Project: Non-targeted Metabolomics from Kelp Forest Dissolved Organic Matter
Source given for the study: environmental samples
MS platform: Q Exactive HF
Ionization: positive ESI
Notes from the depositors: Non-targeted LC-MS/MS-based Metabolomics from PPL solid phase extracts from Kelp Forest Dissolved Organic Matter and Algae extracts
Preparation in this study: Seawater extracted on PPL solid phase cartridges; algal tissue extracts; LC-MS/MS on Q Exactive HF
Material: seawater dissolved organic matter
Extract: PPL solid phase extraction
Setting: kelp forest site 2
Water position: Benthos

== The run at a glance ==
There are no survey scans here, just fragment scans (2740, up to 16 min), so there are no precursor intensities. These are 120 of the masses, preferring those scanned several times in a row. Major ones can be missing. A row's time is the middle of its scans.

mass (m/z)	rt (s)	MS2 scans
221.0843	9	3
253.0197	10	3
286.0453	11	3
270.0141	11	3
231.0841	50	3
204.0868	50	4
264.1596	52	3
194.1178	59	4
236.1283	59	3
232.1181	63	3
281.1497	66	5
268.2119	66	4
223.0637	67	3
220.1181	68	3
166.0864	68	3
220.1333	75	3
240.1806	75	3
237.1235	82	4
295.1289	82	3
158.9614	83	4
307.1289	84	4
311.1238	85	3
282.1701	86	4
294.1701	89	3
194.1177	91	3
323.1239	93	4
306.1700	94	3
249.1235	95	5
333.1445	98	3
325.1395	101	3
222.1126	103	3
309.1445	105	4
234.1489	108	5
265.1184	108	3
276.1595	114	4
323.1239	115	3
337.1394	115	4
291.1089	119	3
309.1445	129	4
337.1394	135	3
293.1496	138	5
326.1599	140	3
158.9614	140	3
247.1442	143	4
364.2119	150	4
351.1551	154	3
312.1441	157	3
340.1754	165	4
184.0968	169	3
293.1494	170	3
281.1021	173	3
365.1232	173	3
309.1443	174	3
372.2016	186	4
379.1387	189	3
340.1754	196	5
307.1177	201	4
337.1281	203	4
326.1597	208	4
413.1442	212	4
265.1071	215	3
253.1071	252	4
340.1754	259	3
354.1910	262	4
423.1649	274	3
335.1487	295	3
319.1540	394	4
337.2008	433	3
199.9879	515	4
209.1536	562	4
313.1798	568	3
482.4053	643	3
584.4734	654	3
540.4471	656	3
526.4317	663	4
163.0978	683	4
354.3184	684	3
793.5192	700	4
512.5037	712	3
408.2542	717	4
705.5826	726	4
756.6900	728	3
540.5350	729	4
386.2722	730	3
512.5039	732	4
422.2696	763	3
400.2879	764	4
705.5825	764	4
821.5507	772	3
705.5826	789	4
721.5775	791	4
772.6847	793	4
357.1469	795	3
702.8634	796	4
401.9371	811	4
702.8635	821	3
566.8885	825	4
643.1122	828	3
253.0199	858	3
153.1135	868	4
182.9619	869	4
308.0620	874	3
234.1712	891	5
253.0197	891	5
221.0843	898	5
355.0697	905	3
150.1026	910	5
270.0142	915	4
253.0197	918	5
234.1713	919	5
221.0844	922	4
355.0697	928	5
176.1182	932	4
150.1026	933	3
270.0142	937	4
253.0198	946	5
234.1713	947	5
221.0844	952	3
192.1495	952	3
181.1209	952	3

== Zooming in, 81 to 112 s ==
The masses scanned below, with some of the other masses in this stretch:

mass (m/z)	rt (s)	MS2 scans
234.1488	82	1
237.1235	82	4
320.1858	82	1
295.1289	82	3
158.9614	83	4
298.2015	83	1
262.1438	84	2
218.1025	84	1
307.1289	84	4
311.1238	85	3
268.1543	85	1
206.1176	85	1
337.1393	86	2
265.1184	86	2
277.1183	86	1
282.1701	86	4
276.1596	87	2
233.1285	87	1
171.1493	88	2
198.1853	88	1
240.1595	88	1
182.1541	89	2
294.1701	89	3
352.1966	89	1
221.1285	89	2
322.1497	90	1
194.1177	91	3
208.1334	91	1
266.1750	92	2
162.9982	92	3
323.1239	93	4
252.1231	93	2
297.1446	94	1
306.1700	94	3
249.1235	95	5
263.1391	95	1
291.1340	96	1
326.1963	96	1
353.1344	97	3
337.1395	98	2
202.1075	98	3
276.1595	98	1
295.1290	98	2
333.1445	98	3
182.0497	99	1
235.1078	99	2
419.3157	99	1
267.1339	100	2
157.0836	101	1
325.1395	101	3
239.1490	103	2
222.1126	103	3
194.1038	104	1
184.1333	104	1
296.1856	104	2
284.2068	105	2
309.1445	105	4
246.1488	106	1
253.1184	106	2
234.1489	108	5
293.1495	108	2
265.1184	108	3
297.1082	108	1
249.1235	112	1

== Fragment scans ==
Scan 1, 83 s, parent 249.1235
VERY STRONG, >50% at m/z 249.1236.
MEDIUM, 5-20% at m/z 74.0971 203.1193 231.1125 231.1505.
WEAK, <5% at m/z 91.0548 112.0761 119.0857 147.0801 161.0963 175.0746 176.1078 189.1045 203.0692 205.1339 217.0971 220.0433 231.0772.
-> The ion is C13H17N2O3+. Estimated probability 1.00.
Peaks: 249.1236 = C13H17N2O3+ (precursor) | 231.1125 = C13H15N2O2+ (loss of H2O) | 217.0971 = C12H13N2O2+ (loss of CH4O) | 205.1339 = C12H17N2O+ (loss of CO2) | 203.1193 = C12H15N2O+ (loss of CH2O2) | 176.1078 = C11H14NO+ (loss of C2H3NO2) | 161.0963 = C11H13O+ (loss of C2H4N2O2) | 147.0801 = C10H11O+ | 119.0857 = C9H11+ | 112.0761 = C6H10NO+ | 91.0548 = C7H7+ | 74.0971 = C4H12N+

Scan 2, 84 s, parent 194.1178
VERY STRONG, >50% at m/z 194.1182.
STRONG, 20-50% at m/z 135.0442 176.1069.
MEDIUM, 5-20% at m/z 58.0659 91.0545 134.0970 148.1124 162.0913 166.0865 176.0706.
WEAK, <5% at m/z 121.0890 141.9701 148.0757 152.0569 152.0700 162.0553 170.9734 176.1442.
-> The ion is C11H16NO2+. Estimated probability 1.00.
Peaks: 194.1182 = C11H16NO2+ (precursor) | 176.1069 = C11H14NO+ (loss of H2O) | 166.0865 = C9H12NO2+ (loss of C2H4) | 162.0913 = C10H12NO+ (loss of CH4O) | 148.1124 = C10H14N+ (loss of CH2O2) | 148.0757 = C9H10NO+ (loss of C2H6O) | 135.0442 = C8H7O2+ (loss of C3H9N) | 134.0970 = C9H12N+ (loss of C2H4O2) | 121.0890 = C8H11N+• | 91.0545 = C7H7+ | 58.0659 = C3H8N+

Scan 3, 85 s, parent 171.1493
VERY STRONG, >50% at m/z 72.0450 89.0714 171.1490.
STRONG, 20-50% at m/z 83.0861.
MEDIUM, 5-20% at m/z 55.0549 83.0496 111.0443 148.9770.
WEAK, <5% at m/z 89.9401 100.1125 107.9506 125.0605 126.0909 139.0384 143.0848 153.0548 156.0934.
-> Ion C9H19N2O+, likely [M+H]+ of C9H18N2O; structure open. Estimated probability 0.93.
Chance of each structure for C9H18N2O [M+H]+: 0.34 3-Cyclohexyl-1,1-dimethylurea, CN(C)C(=O)NC1CCCCC1 | 0.66 not listed
Peaks: 171.1490 = C9H19N2O+ (precursor) | 100.1125 = C6H14N+ (loss of C3H5NO) | 89.0714 = C3H9N2O+ (loss of C6H10) | 83.0861 = C6H11+ (loss of C3H8N2O) | 83.0496 = C5H7O+ (loss of C4H12N2) | 72.0450 = C3H6NO+ (loss of C6H13N) | 55.0549 = C4H7+

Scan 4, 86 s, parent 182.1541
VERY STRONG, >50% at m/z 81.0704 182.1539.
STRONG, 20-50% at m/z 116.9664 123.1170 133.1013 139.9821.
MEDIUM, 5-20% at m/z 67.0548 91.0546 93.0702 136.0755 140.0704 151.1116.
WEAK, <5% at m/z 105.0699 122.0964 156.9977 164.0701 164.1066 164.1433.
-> The ion is C11H20NO+. Estimated probability 1.00.
Peaks: 182.1539 = C11H20NO+ (precursor) | 164.1433 = C11H18N+ (loss of H2O) | 151.1116 = C10H15O+ (loss of CH5N) | 133.1013 = C10H13+ | 123.1170 = C9H15+ (loss of C2H5NO) | 122.0964 = C8H12N+ (loss of C3H8O) | 105.0699 = C8H9+ | 93.0702 = C7H9+ (loss of C4H11NO) | 91.0546 = C7H7+ | 81.0704 = C6H9+ | 67.0548 = C5H7+

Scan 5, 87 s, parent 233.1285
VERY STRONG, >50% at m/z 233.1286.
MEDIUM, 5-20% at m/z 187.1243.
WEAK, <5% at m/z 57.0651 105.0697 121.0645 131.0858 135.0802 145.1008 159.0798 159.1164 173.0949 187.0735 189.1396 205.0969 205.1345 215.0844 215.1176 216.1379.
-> Ion C13H17N2O2+, likely [M+H]+ of C13H16N2O2; structure open. Estimated probability 0.71.
Peaks: 233.1286 = C13H17N2O2+ (precursor) | 215.1176 = C13H15N2O+ (loss of H2O) | 205.1345 = C12H17N2O+ (loss of CO) | 205.0969 = C11H13N2O2+ (loss of C2H4) | 189.1396 = C12H17N2+ (loss of CO2) | 187.1243 = C12H15N2+ (loss of CH2O2) | 159.1164 = C12H15+ (loss of CH2N2O2) | 145.1008 = C11H13+ (loss of C2H4N2O2) | 135.0802 = C9H11O+ (loss of C4H6N2O) | 131.0858 = C10H11+ | 121.0645 = C8H9O+ | 105.0697 = C8H9+

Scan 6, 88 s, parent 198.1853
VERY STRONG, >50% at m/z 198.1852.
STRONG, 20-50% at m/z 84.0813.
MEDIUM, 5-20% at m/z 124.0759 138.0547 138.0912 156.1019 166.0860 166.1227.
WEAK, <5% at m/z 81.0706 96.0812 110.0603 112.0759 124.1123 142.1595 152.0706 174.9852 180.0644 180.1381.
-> Tentative composition C12H24NO+. The call may need more than this one scan.

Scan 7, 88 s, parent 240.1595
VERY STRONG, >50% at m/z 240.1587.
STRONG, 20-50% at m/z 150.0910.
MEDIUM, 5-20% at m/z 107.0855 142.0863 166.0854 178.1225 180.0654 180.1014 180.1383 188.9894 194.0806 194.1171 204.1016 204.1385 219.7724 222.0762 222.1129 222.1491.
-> The ion is C13H22NO3+. Estimated probability 0.97.
Peaks: 240.1587 = C13H22NO3+ (precursor) | 222.1491 = C13H20NO2+ (loss of H2O) | 204.1385 = C13H18NO+ (loss of 2 H2O) | 194.1171 = C11H16NO2+ (loss of C2H6O) | 180.1383 = C11H18NO+ (loss of C2H4O2) | 180.1014 = C10H14NO2+ (loss of C3H8O) | 178.1225 = C11H16NO+ (loss of C2H6O2) | 150.0910 = C9H12NO+ (loss of C4H10O2) | 142.0863 = C7H12NO2+ (loss of C6H10O) | 107.0855 = C8H11+

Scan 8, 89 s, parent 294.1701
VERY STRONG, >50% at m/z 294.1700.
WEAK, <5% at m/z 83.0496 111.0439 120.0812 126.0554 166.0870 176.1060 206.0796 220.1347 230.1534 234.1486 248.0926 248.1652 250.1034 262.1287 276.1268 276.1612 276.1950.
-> The ion is C16H24NO4+.

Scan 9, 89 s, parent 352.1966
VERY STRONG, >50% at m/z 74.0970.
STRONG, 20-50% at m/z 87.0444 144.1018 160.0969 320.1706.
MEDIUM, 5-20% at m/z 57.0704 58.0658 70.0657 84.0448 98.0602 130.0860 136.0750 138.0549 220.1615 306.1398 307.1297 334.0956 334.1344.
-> Tentative composition C15H30NO8+. Estimated probability 0.54.
Peaks: 320.1706 = C14H26NO7+ (loss of CH4O) | 160.0969 = C7H14NO3+ | 144.1018 = C7H14NO2+ | 138.0549 = C7H8NO2+ | 136.0750 = C8H10NO+ | 130.0860 = C6H12NO2+ | 98.0602 = C5H8NO+ | 87.0444 = C4H7O2+ | 84.0448 = C4H6NO+ | 74.0970 = C4H12N+ | 70.0657 = C4H8N+ | 58.0658 = C3H8N+ | 57.0704 = C4H9+

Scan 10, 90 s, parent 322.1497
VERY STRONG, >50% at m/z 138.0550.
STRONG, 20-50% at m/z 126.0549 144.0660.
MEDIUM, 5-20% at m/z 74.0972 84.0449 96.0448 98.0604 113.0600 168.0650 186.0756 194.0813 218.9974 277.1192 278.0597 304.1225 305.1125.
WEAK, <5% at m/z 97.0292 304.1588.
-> Ion C13H24NO8+, likely [M+H]+ of C13H23NO8; structure open. Estimated probability 0.94.
Peaks: 194.0813 = C10H12NO3+ | 186.0756 = C8H12NO4+ | 168.0650 = C8H10NO3+ | 144.0660 = C6H10NO3+ | 138.0550 = C7H8NO2+ | 126.0549 = C6H8NO2+ | 113.0600 = C6H9O2+ | 98.0604 = C5H8NO+ | 97.0292 = C5H5O2+ | 96.0448 = C5H6NO+ | 84.0449 = C4H6NO+ | 74.0972 = C4H12N+

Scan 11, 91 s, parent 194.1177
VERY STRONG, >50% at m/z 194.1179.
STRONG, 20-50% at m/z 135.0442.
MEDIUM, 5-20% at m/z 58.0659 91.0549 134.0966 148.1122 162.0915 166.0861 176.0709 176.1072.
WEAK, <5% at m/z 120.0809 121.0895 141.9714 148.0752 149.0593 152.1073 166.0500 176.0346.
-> The ion is C11H16NO2+. Estimated probability 1.00.
Peaks: 194.1179 = C11H16NO2+ (precursor) | 176.1072 = C11H14NO+ (loss of H2O) | 166.0861 = C9H12NO2+ (loss of C2H4) | 162.0915 = C10H12NO+ (loss of CH4O) | 152.1073 = C9H14NO+ (loss of C2H2O) | 149.0593 = C9H9O2+ (loss of C2H7N) | 148.1122 = C10H14N+ (loss of CH2O2) | 148.0752 = C9H10NO+ (loss of C2H6O) | 135.0442 = C8H7O2+ (loss of C3H9N) | 134.0966 = C9H12N+ (loss of C2H4O2) | 121.0895 = C8H11N+• | 120.0809 = C8H10N+ (loss of C3H6O2) | 91.0549 = C7H7+ | 58.0659 = C3H8N+

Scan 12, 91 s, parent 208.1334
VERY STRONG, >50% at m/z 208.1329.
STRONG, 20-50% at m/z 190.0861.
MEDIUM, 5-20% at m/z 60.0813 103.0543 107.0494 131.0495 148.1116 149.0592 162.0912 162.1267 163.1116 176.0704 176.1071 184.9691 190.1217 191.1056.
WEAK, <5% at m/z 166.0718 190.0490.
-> The ion is C12H18NO2+. A better scan would help confirm this.

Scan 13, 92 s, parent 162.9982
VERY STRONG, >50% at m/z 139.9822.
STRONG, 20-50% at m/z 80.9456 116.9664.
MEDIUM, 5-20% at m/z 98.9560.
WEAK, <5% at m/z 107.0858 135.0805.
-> Likely inorganic or metal-containing ion. Estimated probability 0.80.

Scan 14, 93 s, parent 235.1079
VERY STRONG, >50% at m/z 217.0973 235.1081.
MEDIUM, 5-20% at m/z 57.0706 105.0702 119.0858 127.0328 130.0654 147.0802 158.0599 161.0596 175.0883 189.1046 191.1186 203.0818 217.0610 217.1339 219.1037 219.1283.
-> The ion is C12H15N2O3+. Estimated probability 1.00.
Peaks: 235.1081 = C12H15N2O3+ (precursor) | 217.0973 = C12H13N2O2+ (loss of H2O) | 203.0818 = C11H11N2O2+ (loss of CH4O) | 191.1186 = C11H15N2O+ (loss of CO2) | 161.0596 = C10H9O2+ (loss of C2H6N2O) | 158.0599 = C10H8NO+ (loss of C2H7NO2) | 147.0802 = C10H11O+ (loss of C2H4N2O2) | 130.0654 = C9H8N+ | 119.0858 = C9H11+ | 105.0702 = C8H9+ | 57.0706 = C4H9+

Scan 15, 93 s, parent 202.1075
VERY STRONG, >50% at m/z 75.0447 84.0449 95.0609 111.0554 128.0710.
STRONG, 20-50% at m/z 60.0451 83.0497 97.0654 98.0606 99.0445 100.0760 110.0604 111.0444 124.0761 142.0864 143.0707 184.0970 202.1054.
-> The ion is C9H16NO4+. Estimated probability 0.99.
Peaks: 184.0970 = C9H14NO3+ (loss of H2O) | 143.0707 = C7H11O3+ (loss of C2H5NO) | 142.0864 = C7H12NO2+ (loss of C2H4O2) | 128.0710 = C6H10NO2+ (loss of C3H6O2) | 124.0761 = C7H10NO+ (loss of C2H6O3) | 111.0444 = C6H7O2+ (loss of C3H9NO2) | 110.0604 = C6H8NO+ (loss of C3H8O3) | 100.0760 = C5H10NO+ | 99.0445 = C5H7O2+ | 98.0606 = C5H8NO+ | 97.0654 = C6H9O+ | 84.0449 = C4H6NO+ | 83.0497 = C5H7O+ | 75.0447 = C3H7O2+ | 60.0451 = C2H6NO+

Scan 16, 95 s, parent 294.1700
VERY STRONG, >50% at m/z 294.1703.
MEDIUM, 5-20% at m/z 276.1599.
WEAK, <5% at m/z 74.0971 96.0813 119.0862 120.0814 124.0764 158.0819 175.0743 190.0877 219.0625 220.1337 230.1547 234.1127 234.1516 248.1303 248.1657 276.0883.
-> The ion is C16H24NO4+. Estimated probability 0.99.
Peaks: 294.1703 = C16H24NO4+ (precursor) | 276.1599 = C16H22NO3+ (loss of H2O) | 248.1657 = C15H22NO2+ (loss of CH2O2) | 234.1127 = C13H16NO3+ (loss of C3H8O) | 230.1547 = C15H20NO+ (loss of CH2O2 + H2O) | 220.1337 = C13H18NO2+ (loss of C3H6O2) | 190.0877 = C11H12NO2+ | 158.0819 = C7H12NO3+ | 124.0764 = C7H10NO+ | 120.0814 = C8H10N+ | 119.0862 = C9H11+ | 96.0813 = C6H10N+ | 74.0971 = C4H12N+

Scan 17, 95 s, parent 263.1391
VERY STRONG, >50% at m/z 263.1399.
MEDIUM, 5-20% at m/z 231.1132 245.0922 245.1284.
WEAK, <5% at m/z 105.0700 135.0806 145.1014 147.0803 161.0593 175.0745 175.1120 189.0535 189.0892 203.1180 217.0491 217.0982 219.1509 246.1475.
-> The ion is C14H19N2O3+. Estimated probability 0.98.
Peaks: 263.1399 = C14H19N2O3+ (precursor) | 245.1284 = C14H17N2O2+ (loss of H2O) | 231.1132 = C13H15N2O2+ (loss of CH4O) | 217.0982 = C12H13N2O2+ (loss of C2H6O) | 203.1180 = C12H15N2O+ (loss of C2H4O2) | 175.1120 = C12H15O+ (loss of C2H4N2O2) | 161.0593 = C10H9O2+ | 147.0803 = C10H11O+ | 145.1014 = C11H13+ | 135.0806 = C9H11O+ | 105.0700 = C8H9+

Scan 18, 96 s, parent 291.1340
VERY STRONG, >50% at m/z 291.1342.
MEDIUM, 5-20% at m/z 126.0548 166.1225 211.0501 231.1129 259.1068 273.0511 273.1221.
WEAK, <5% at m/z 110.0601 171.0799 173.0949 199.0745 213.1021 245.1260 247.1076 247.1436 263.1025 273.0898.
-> Ion C15H19N2O4+, likely [M+H]+ of C15H18N2O4; structure open.

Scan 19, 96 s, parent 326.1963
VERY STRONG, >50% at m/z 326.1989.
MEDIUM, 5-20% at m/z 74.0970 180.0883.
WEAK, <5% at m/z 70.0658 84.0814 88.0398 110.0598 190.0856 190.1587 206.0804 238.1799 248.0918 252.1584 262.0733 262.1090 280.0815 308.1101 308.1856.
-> Tentative composition C17H28NO5+. Estimated probability 0.54.
Chance of each structure for C17H27NO5 [M+H]+: 0.12 Awajanomycin, CCCCCCCC(O)C=CC1C2OC(=O)C1(O)C(=O)NC2C | 0.88 not listed
Peaks: 326.1989 = C17H28NO5+ (precursor) | 308.1856 = C17H26NO4+ (loss of H2O) | 238.1799 = C14H24NO2+ (loss of C3H4O3) | 190.1587 = C13H20N+ | 110.0598 = C6H8NO+ | 88.0398 = C3H6NO2+ | 84.0814 = C5H10N+ | 74.0970 = C4H12N+ | 70.0658 = C4H8N+

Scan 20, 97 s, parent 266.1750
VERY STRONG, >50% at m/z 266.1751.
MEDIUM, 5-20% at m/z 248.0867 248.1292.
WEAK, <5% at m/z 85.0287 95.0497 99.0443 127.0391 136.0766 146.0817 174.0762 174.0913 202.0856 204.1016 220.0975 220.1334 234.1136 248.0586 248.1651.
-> Ion C15H24NO3+, likely [M+H]+ of C15H23NO3; structure open. Estimated probability 0.87.
Peaks: 266.1751 = C15H24NO3+ (precursor) | 248.1651 = C15H22NO2+ (loss of H2O) | 220.1334 = C13H18NO2+ (loss of C2H6O) | 204.1016 = C12H14NO2+ | 146.0817 = C6H12NO3+ | 136.0766 = C8H10NO+ | 127.0391 = C6H7O3+ | 99.0443 = C5H7O2+ | 95.0497 = C6H7O+ | 85.0287 = C4H5O2+

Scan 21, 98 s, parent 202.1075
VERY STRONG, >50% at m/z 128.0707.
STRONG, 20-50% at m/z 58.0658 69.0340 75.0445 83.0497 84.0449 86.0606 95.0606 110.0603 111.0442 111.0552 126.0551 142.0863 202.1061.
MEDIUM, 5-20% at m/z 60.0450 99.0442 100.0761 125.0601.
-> The ion is C9H16NO4+. Estimated probability 1.00.
Peaks: 202.1061 = C9H16NO4+ (precursor) | 142.0863 = C7H12NO2+ (loss of C2H4O2) | 128.0707 = C6H10NO2+ (loss of C3H6O2) | 126.0551 = C6H8NO2+ (loss of C3H8O2) | 125.0601 = C7H9O2+ (loss of C2H7NO2) | 111.0442 = C6H7O2+ (loss of C3H9NO2) | 110.0603 = C6H8NO+ (loss of C3H8O3) | 100.0761 = C5H10NO+ | 99.0442 = C5H7O2+ | 86.0606 = C4H8NO+ | 84.0449 = C4H6NO+ | 83.0497 = C5H7O+ | 75.0445 = C3H7O2+ | 69.0340 = C4H5O+ | 60.0450 = C2H6NO+ | 58.0658 = C3H8N+

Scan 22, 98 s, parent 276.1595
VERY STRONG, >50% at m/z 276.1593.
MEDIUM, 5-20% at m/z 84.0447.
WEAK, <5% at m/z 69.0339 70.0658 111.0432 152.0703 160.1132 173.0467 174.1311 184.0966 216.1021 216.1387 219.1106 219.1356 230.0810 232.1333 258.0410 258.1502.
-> Tentative composition C16H22NO3+. Estimated probability 0.88.
Peaks: 276.1593 = C16H22NO3+ (precursor) | 258.1502 = C16H20NO2+ (loss of H2O) | 232.1333 = C14H18NO2+ (loss of C2H4O) | 216.1387 = C14H18NO+ (loss of C2H4O2) | 216.1021 = C13H14NO2+ (loss of C3H8O) | 184.0966 = C9H14NO3+ (loss of C7H8) | 173.0467 = C10H7NO2+• | 160.1132 = C11H14N+ | 152.0703 = C8H10NO2+ | 84.0447 = C4H6NO+ | 70.0658 = C4H8N+ | 69.0339 = C4H5O+

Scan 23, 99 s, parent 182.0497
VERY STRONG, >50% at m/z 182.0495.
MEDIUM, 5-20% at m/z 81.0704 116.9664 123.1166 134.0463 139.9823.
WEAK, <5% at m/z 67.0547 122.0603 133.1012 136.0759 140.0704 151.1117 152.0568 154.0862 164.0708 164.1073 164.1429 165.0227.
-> Ion C6H8N5S+, likely [M+H]+ of C6H7N5S; structure open.

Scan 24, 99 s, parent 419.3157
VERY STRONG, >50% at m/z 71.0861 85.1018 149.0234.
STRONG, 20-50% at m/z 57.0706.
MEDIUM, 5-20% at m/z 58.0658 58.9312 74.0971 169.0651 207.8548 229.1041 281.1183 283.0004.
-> Ion C26H43O4+, likely [M+H]+ of C26H42O4; structure open. Estimated probability 0.95.
Peaks: 169.0651 = C12H9O+ | 149.0234 = C8H5O3+ | 85.1018 = C6H13+ | 71.0861 = C5H11+ | 57.0706 = C4H9+

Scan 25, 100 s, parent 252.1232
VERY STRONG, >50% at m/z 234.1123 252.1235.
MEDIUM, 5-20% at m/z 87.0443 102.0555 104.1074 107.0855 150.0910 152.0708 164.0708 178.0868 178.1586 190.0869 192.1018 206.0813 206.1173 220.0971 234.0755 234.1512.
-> Ion C13H18NO4+, likely [M+H]+ of C13H17NO4; structure open. Estimated probability 0.92.
Peaks: 252.1235 = C13H18NO4+ (precursor) | 234.1123 = C13H16NO3+ (loss of H2O) | 220.0971 = C12H14NO3+ (loss of CH4O) | 206.1173 = C12H16NO2+ (loss of CH2O2) | 206.0813 = C11H12NO3+ (loss of C2H6O) | 192.1018 = C11H14NO2+ (loss of C2H4O2) | 190.0869 = C11H12NO2+ (loss of C2H6O2) | 178.0868 = C10H12NO2+ (loss of C3H6O2) | 164.0708 = C9H10NO2+ (loss of C4H8O2) | 152.0708 = C8H10NO2+ | 150.0910 = C9H12NO+ | 107.0855 = C8H11+ | 104.1074 = C5H14NO+ | 102.0555 = C4H8NO2+ | 87.0443 = C4H7O2+

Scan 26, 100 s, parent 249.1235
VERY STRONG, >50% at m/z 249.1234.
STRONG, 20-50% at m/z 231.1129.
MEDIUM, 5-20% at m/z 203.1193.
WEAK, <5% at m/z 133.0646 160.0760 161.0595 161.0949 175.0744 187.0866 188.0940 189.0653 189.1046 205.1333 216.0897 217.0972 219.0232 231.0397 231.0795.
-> The ion is C13H17N2O3+. Estimated probability 1.00.
Chance of each structure for C13H16N2O3 [M+H]+: 0.07 CC1=C(N2CC2)C(=O)C(CCO)=C(N2CC2)C1=O | 0.07 Cc1c(CO)c2c(n1C)C(=O)C=C(N(C)C)C2=O | 0.86 not listed
Peaks: 249.1234 = C13H17N2O3+ (precursor) | 231.1129 = C13H15N2O2+ (loss of H2O) | 217.0972 = C12H13N2O2+ (loss of CH4O) | 203.1193 = C12H15N2O+ (loss of CH2O2) | 161.0595 = C10H9O2+ (loss of C3H8N2O)

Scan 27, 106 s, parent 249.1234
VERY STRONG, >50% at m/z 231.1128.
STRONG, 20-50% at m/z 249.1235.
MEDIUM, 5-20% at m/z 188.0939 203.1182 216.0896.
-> The ion is C13H17N2O3+. Estimated probability 1.00.
Peaks: 249.1235 = C13H17N2O3+ (precursor) | 231.1128 = C13H15N2O2+ (loss of H2O) | 216.0896 = C12H12N2O2+• | 203.1182 = C12H15N2O+ (loss of CH2O2)

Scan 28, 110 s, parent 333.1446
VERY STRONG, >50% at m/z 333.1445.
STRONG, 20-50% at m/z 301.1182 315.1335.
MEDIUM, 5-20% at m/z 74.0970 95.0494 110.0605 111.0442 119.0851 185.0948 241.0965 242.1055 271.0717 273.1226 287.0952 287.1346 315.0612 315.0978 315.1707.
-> The ion is C17H21N2O5+. Estimated probability 0.97.
Peaks: 333.1445 = C17H21N2O5+ (precursor) | 301.1182 = C16H17N2O4+ (loss of CH4O) | 271.0717 = C14H11N2O4+ | 242.1055 = C14H14N2O2+• | 119.0851 = C9H11+ | 111.0442 = C6H7O2+ | 110.0605 = C6H8NO+ | 95.0494 = C6H7O+ | 74.0970 = C4H12N+

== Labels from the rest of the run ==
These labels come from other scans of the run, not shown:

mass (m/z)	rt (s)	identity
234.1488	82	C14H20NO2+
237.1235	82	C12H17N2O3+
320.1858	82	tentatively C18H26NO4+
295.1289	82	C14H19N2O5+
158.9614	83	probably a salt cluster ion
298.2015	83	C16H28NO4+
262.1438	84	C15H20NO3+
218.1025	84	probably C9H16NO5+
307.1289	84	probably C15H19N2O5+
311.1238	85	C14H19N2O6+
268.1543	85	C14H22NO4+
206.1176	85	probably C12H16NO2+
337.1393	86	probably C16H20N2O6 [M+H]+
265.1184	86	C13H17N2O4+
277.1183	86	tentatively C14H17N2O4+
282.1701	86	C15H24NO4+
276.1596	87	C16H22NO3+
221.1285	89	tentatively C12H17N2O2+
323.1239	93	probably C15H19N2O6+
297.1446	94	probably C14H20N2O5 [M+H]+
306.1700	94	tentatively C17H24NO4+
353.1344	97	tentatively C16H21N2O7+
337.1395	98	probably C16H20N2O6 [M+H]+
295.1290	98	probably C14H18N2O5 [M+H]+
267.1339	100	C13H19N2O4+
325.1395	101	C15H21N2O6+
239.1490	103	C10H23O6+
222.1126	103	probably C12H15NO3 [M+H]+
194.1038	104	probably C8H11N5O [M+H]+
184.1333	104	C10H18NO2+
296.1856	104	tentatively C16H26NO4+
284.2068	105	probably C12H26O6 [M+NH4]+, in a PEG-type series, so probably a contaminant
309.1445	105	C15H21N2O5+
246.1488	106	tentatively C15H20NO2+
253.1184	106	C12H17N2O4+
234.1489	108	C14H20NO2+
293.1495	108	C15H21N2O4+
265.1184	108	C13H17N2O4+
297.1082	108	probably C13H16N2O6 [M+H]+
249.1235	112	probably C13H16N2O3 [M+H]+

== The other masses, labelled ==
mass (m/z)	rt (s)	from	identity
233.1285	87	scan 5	probably C13H16N2O2 [M+H]+
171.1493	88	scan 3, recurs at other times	probably C9H18N2O [M+H]+ (perhaps background, or a peak's tail)
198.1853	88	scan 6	tentatively C12H24NO+
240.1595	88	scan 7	C13H22NO3+
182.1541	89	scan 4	C11H20NO+
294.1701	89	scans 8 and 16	probably C16H24NO4+
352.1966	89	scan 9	tentatively C15H30NO8+, in a PEG-type series, so probably a contaminant
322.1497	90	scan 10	probably C13H23NO8 [M+H]+
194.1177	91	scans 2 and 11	C11H16NO2+
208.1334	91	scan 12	probably C12H18NO2+
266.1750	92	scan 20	probably C15H23NO3 [M+H]+
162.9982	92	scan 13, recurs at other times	probably an inorganic or metal-containing ion (perhaps background, or a peak's tail)
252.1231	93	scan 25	probably C13H17NO4 [M+H]+
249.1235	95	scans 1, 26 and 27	C13H17N2O3+
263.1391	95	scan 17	C14H19N2O3+
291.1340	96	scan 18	probably C15H18N2O4 [M+H]+
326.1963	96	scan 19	tentatively C17H28NO5+
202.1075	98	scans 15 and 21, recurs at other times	C9H16NO4+ (perhaps background, or a peak's tail)
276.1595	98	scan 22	tentatively C16H22NO3+
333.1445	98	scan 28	C17H21N2O5+
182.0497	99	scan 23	probably C6H7N5S [M+H]+
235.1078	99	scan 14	C12H15N2O3+
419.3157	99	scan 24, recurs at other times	probably C26H42O4 [M+H]+ (perhaps background, or a peak's tail)
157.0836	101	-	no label